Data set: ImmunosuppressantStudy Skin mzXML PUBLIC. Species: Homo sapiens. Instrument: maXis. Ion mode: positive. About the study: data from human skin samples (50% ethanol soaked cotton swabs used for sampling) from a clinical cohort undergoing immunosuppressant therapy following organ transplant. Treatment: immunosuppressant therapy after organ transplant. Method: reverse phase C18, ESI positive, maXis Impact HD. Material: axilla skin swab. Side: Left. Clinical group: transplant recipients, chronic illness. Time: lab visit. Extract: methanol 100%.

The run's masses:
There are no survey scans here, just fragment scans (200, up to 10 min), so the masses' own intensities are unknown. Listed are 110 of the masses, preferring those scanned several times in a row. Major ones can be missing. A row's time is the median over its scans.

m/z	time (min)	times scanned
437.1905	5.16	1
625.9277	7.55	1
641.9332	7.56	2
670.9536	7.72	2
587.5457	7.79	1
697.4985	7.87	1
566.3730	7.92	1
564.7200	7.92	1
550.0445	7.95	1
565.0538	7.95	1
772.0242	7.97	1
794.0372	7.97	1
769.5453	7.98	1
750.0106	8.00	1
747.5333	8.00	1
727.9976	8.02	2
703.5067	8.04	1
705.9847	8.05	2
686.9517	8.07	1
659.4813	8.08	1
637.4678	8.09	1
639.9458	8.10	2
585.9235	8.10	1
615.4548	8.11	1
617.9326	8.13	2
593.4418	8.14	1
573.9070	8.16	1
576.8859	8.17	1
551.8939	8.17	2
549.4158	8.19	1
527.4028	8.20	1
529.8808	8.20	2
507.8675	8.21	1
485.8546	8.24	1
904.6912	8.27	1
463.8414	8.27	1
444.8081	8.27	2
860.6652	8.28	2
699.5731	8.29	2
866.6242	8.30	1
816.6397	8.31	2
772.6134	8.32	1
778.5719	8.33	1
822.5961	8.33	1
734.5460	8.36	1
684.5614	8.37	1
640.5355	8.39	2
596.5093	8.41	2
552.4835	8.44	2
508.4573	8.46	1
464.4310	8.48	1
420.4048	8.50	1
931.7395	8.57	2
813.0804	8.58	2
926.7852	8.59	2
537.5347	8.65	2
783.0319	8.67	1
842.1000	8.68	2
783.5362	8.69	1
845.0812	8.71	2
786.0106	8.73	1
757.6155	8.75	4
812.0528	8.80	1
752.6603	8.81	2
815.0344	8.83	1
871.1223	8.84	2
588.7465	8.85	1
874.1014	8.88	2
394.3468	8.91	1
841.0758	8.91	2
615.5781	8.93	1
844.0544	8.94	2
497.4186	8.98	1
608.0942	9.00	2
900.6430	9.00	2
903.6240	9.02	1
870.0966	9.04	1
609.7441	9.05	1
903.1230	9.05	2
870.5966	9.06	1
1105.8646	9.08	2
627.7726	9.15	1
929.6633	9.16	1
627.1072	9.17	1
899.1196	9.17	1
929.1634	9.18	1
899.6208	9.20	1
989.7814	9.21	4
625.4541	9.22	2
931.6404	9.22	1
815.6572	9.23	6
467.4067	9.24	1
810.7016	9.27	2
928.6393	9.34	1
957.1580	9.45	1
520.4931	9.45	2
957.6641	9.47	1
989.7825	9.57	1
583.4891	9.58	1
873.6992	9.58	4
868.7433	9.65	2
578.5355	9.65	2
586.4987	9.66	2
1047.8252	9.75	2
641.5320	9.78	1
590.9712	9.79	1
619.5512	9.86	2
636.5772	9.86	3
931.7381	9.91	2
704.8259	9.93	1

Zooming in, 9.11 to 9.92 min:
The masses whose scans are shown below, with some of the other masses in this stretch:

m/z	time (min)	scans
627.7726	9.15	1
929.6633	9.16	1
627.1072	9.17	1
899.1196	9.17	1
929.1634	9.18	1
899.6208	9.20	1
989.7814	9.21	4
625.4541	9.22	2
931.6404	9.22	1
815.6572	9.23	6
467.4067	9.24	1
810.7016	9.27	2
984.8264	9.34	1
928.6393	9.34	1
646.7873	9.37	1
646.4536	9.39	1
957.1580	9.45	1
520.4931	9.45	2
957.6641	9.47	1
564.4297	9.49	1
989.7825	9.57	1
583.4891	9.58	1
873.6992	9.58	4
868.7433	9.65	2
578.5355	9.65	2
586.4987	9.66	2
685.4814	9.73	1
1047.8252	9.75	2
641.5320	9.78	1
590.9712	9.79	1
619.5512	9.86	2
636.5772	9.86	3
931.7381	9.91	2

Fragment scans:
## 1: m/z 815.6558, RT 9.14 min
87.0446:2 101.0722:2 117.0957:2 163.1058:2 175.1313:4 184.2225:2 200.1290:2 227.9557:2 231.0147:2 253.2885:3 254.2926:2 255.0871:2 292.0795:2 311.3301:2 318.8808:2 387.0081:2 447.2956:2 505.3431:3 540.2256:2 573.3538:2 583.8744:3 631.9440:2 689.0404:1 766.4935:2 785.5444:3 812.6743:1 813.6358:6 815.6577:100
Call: Tentative composition C45H92NaO10+. This ion alone may not settle the call.

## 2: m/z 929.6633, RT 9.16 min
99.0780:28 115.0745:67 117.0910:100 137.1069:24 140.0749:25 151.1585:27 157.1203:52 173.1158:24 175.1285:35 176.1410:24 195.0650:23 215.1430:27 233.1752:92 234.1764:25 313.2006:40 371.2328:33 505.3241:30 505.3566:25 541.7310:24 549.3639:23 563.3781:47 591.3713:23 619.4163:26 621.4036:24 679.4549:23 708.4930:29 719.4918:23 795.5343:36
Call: By mass alone: 137.1069 C8H13N2+.

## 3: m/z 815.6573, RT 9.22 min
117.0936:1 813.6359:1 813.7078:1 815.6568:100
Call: Tentative composition C45H92NaO10+. This ion alone may not settle the call.

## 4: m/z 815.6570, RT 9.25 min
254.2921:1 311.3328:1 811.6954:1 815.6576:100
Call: Tentative composition C45H92NaO10+. This ion alone may not settle the call.

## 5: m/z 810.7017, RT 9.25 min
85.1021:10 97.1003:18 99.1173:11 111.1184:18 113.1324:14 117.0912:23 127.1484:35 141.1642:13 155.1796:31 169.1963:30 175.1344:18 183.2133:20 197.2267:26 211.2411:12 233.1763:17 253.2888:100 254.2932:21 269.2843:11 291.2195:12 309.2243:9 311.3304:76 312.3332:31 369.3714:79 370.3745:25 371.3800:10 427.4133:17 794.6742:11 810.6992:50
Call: Assigned product ions: 369.3714 C24H49O2+, 311.3304 C21H43O+, 253.2888 C18H37+, 197.2267 C14H29+, 155.1796 C11H23+, 127.1484 C9H19+. Ion C45H96NO10+, likely [M+NH4]+ of C45H92O10; structure open. Confidence 0.83.
Candidates for C45H92O10 [M+NH4]+, with the chance of each:
- CCCCCCCCCCCCCCCCCCOCC(C)OCC(C)OCC(C)OCC(C)OCC(C)OCC(C)OCC(C)OCC(C)OCC(C)O (in silico): 0.13
- CCCCCCCCCCCCCCCCCCOC(C)COC(C)COC(C)COC(C)COC(C)COC(C)COC(C)COC(C)COC(C)CO: 0.10
- something else: 0.77

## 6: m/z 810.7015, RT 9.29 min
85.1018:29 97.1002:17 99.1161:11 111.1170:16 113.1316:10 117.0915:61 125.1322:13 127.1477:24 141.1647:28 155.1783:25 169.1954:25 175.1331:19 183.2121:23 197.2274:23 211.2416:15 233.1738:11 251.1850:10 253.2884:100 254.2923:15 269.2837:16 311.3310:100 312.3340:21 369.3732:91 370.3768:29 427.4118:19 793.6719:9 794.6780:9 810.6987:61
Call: Fragments: 311.3310 C21H43O+, 253.2884 C18H37+. Ion C45H96NO10+, likely [M+NH4]+ of C45H92O10; structure open. Confidence 0.83. Class: Organooxygen compounds.
Candidates for C45H92O10 [M+NH4]+, with the chance of each:
- CCCCCCCCCCCCCCCCCCOCC(C)OCC(C)OCC(C)OCC(C)OCC(C)OCC(C)OCC(C)OCC(C)OCC(C)O (in silico): 0.13
- CCCCCCCCCCCCCCCCCCOC(C)COC(C)COC(C)COC(C)COC(C)COC(C)COC(C)COC(C)COC(C)CO: 0.10
- something else: 0.77

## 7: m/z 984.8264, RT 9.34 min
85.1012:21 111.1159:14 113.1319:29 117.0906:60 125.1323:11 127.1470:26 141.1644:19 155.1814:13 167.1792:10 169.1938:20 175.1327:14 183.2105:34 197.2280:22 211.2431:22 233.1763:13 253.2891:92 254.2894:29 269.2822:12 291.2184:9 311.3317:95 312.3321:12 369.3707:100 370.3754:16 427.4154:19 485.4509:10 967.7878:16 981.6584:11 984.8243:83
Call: Assigned ions: 369.3707 C24H49O2+, 311.3317 C21H43O+, 253.2891 C18H37+, 183.2105 C13H27+, 117.0906 C6H13O2+, 113.1319 C8H17+. Tentative composition C54H114NO13+. Confidence 0.53.
Candidates for C54H110O13 [M+NH4]+, with the chance of each:
- CCCCCCCCCCCCCCCCCCOCC(C)OCC(C)OCC(C)OCC(C)OCC(C)OCC(C)OCC(C)OCC(C)OCC(C)OCC(C)OCC(C)OCC(C)O (in silico): 0.11
- something else: 0.89

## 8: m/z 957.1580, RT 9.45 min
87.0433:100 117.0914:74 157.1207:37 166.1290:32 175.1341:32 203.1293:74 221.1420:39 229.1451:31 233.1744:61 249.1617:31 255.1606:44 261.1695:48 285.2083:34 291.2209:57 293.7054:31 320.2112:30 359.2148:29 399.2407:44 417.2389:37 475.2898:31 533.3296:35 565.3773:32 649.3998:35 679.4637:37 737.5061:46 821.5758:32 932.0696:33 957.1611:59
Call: Fragments: 117.0914 C6H13O2+, 87.0433 C4H7O2+. Tentative composition C42H37O26+.

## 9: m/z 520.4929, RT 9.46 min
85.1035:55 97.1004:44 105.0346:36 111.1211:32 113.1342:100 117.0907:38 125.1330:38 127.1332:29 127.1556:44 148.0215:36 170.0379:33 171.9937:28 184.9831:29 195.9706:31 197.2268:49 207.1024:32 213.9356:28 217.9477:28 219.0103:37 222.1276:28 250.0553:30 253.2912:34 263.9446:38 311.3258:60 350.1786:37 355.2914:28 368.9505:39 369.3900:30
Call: By mass alone: 125.1330 C9H17+, 97.1004 C7H13+.

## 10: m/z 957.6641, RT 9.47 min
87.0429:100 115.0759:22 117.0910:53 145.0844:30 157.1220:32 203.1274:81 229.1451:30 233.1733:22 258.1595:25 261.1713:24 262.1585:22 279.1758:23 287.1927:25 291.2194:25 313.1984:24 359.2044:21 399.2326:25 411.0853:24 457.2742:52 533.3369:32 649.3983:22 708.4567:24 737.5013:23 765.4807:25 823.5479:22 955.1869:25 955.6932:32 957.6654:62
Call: Assigned ions: 203.1274 C10H19O4+, 117.0910 C6H13O2+. Tentative composition C56H93O12+.

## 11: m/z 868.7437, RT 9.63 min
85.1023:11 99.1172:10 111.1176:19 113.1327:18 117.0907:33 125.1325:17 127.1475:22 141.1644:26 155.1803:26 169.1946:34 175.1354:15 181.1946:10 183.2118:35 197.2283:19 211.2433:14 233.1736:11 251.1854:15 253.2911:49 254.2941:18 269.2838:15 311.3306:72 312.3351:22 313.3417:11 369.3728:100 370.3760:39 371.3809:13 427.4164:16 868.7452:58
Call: By mass alone: 169.1946 C12H25+, 155.1803 C11H23+, 141.1644 C10H21+, 127.1475 C9H19+, 111.1176 C8H15+.

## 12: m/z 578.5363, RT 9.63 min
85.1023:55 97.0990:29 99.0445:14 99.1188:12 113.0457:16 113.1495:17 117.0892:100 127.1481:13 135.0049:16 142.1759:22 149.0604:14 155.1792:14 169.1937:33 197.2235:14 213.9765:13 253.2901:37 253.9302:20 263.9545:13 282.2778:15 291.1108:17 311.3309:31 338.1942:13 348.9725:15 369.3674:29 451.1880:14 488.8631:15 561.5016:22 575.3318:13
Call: By mass alone: 155.1792 C11H23+, 127.1481 C9H19+, 99.0445 C5H7O2+.

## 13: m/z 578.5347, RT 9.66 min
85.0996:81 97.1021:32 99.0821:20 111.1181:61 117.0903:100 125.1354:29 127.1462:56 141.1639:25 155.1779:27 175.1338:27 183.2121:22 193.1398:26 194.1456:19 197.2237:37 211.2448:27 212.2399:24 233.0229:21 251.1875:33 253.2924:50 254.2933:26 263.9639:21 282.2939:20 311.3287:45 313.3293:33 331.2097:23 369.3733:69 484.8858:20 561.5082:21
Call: Losses from the precursor: NH3 to 561.5082. By mass alone: 141.1639 C10H21+, 97.1021 C7H13+.

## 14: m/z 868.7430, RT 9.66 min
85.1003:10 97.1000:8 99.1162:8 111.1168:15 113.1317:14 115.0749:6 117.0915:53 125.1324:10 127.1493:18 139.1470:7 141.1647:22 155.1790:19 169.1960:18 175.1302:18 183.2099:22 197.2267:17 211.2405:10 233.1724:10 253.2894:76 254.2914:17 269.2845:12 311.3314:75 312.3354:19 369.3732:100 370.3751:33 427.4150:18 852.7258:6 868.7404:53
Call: By mass alone: 169.1960 C12H25+, 155.1790 C11H23+, 141.1647 C10H21+, 117.0915 C6H13O2+, 111.1168 C8H15+.

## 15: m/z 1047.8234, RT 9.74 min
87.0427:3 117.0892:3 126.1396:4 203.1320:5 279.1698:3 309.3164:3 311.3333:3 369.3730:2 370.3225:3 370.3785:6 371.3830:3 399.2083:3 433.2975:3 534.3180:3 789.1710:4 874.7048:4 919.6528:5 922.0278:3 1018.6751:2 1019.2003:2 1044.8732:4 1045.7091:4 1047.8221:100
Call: Tentative composition C57H116NaO14+. This ion alone may not settle the call.

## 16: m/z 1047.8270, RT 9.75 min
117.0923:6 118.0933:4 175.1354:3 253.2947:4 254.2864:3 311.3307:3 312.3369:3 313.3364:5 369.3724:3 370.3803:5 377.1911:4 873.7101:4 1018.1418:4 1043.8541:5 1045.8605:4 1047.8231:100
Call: Tentative composition C57H116NaO14+. This ion alone may not settle the call.

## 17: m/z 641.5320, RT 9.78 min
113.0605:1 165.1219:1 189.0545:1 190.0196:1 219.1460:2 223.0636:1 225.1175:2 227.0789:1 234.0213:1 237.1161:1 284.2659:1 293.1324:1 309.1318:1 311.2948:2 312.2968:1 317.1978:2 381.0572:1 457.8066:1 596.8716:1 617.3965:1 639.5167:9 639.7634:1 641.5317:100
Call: Tentative composition C38H73O7+. This scan alone may not settle the call.

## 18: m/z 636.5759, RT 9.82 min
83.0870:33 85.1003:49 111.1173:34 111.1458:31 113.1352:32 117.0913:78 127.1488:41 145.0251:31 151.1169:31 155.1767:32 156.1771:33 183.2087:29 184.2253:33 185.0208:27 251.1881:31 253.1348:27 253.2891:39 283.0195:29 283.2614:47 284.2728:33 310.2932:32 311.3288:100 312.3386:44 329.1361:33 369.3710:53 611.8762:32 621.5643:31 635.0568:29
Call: Tentative composition C36H78NO7+. This scan alone may not settle the call.

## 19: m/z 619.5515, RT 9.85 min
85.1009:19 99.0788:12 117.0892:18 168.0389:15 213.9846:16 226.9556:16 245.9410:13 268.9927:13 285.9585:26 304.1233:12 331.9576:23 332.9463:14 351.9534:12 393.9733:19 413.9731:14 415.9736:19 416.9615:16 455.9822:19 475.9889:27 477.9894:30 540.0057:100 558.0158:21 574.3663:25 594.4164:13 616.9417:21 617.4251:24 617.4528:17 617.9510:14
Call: Tentative composition C36H75O7+. This ion alone may not settle the call. Some main peaks are unassigned, so the spectrum may be mixed.

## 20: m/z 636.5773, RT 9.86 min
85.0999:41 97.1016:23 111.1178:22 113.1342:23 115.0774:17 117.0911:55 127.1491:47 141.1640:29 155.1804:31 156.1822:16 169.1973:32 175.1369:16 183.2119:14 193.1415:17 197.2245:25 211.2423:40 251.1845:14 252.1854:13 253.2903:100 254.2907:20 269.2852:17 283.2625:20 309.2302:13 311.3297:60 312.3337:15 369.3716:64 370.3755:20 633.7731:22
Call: Fragment formulas: 311.3297 C21H43O+, 253.2903 C18H37+, 211.2423 C15H31+, 155.1804 C11H23+, 127.1491 C9H19+, 117.0911 C6H13O2+. Ion C36H78NO7+, likely [M+NH4]+ of C36H74O7; structure open. Confidence 0.79.
Candidates for C36H74O7 [M+NH4]+, with the chance of each:
- CCCCCCCCCCCCCCCCCCOCC(C)OCC(C)OCC(C)OCC(C)OCC(C)OCC(C)O (in silico): 0.21
- something else: 0.79

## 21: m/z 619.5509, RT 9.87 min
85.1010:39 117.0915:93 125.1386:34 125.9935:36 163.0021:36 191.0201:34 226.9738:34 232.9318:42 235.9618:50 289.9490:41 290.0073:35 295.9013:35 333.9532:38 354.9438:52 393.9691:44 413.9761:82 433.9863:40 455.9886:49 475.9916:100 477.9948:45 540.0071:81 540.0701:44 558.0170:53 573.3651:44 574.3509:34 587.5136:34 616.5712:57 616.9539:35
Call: Comes out with scan 20, and together they fit one molecule, C36H74O7, as [M+NH4]+ there and [M+H]+ here. So this ion is probably C36H75O7+.

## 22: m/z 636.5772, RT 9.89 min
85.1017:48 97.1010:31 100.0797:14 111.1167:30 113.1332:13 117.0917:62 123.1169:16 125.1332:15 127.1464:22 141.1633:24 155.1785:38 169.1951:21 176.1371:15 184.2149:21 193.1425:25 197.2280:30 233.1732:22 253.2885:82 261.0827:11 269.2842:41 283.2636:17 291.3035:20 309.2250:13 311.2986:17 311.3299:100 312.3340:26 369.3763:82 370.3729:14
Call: Fragment formulas: 311.3299 C21H43O+, 253.2885 C18H37+. Ion C36H78NO7+, likely [M+NH4]+ of C36H74O7; structure open. Confidence 0.79. Class: Organooxygen compounds.
Candidates for C36H74O7 [M+NH4]+, with the chance of each:
- CCCCCCCCCCCCCCCCCCOCC(C)OCC(C)OCC(C)OCC(C)OCC(C)OCC(C)O (in silico): 0.21
- something else: 0.79

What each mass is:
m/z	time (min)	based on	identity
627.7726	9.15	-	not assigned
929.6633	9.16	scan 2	not assigned
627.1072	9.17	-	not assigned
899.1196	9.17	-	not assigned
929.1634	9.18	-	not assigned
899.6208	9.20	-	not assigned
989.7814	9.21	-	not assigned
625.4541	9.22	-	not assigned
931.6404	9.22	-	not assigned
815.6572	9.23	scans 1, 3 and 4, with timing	probably [M+Na]+ of the molecule that gives 810.7016 (C45H92O10)
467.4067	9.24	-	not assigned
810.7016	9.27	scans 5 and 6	probably C45H92O10 [M+NH4]+
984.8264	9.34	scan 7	tentatively C54H114NO13+
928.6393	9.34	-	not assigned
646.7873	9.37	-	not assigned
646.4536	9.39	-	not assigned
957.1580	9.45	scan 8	tentatively C42H37O26+
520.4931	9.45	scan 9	not assigned
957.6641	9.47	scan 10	tentatively C56H93O12+
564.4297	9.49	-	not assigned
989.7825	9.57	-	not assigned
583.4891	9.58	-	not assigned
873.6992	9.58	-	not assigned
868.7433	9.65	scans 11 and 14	not assigned
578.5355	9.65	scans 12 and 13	not assigned
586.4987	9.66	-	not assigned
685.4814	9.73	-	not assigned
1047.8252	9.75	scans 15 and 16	tentatively C57H116NaO14+
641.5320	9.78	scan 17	tentatively C38H73O7+
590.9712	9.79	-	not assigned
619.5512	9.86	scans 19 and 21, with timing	probably [M+H]+ of the molecule that gives 636.5772 (C36H74O7)
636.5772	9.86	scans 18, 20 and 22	probably C36H74O7 [M+NH4]+
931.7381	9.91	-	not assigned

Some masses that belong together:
- At 9.27 min, 2 masses probably come from one molecule, C45H92O10: 810.7016 [M+NH4]+ and 815.6572 [M+Na]+.
- At 9.86 min, 2 masses probably come from one molecule, C36H74O7: 636.5772 [M+NH4]+ and 619.5512 [M+H]+.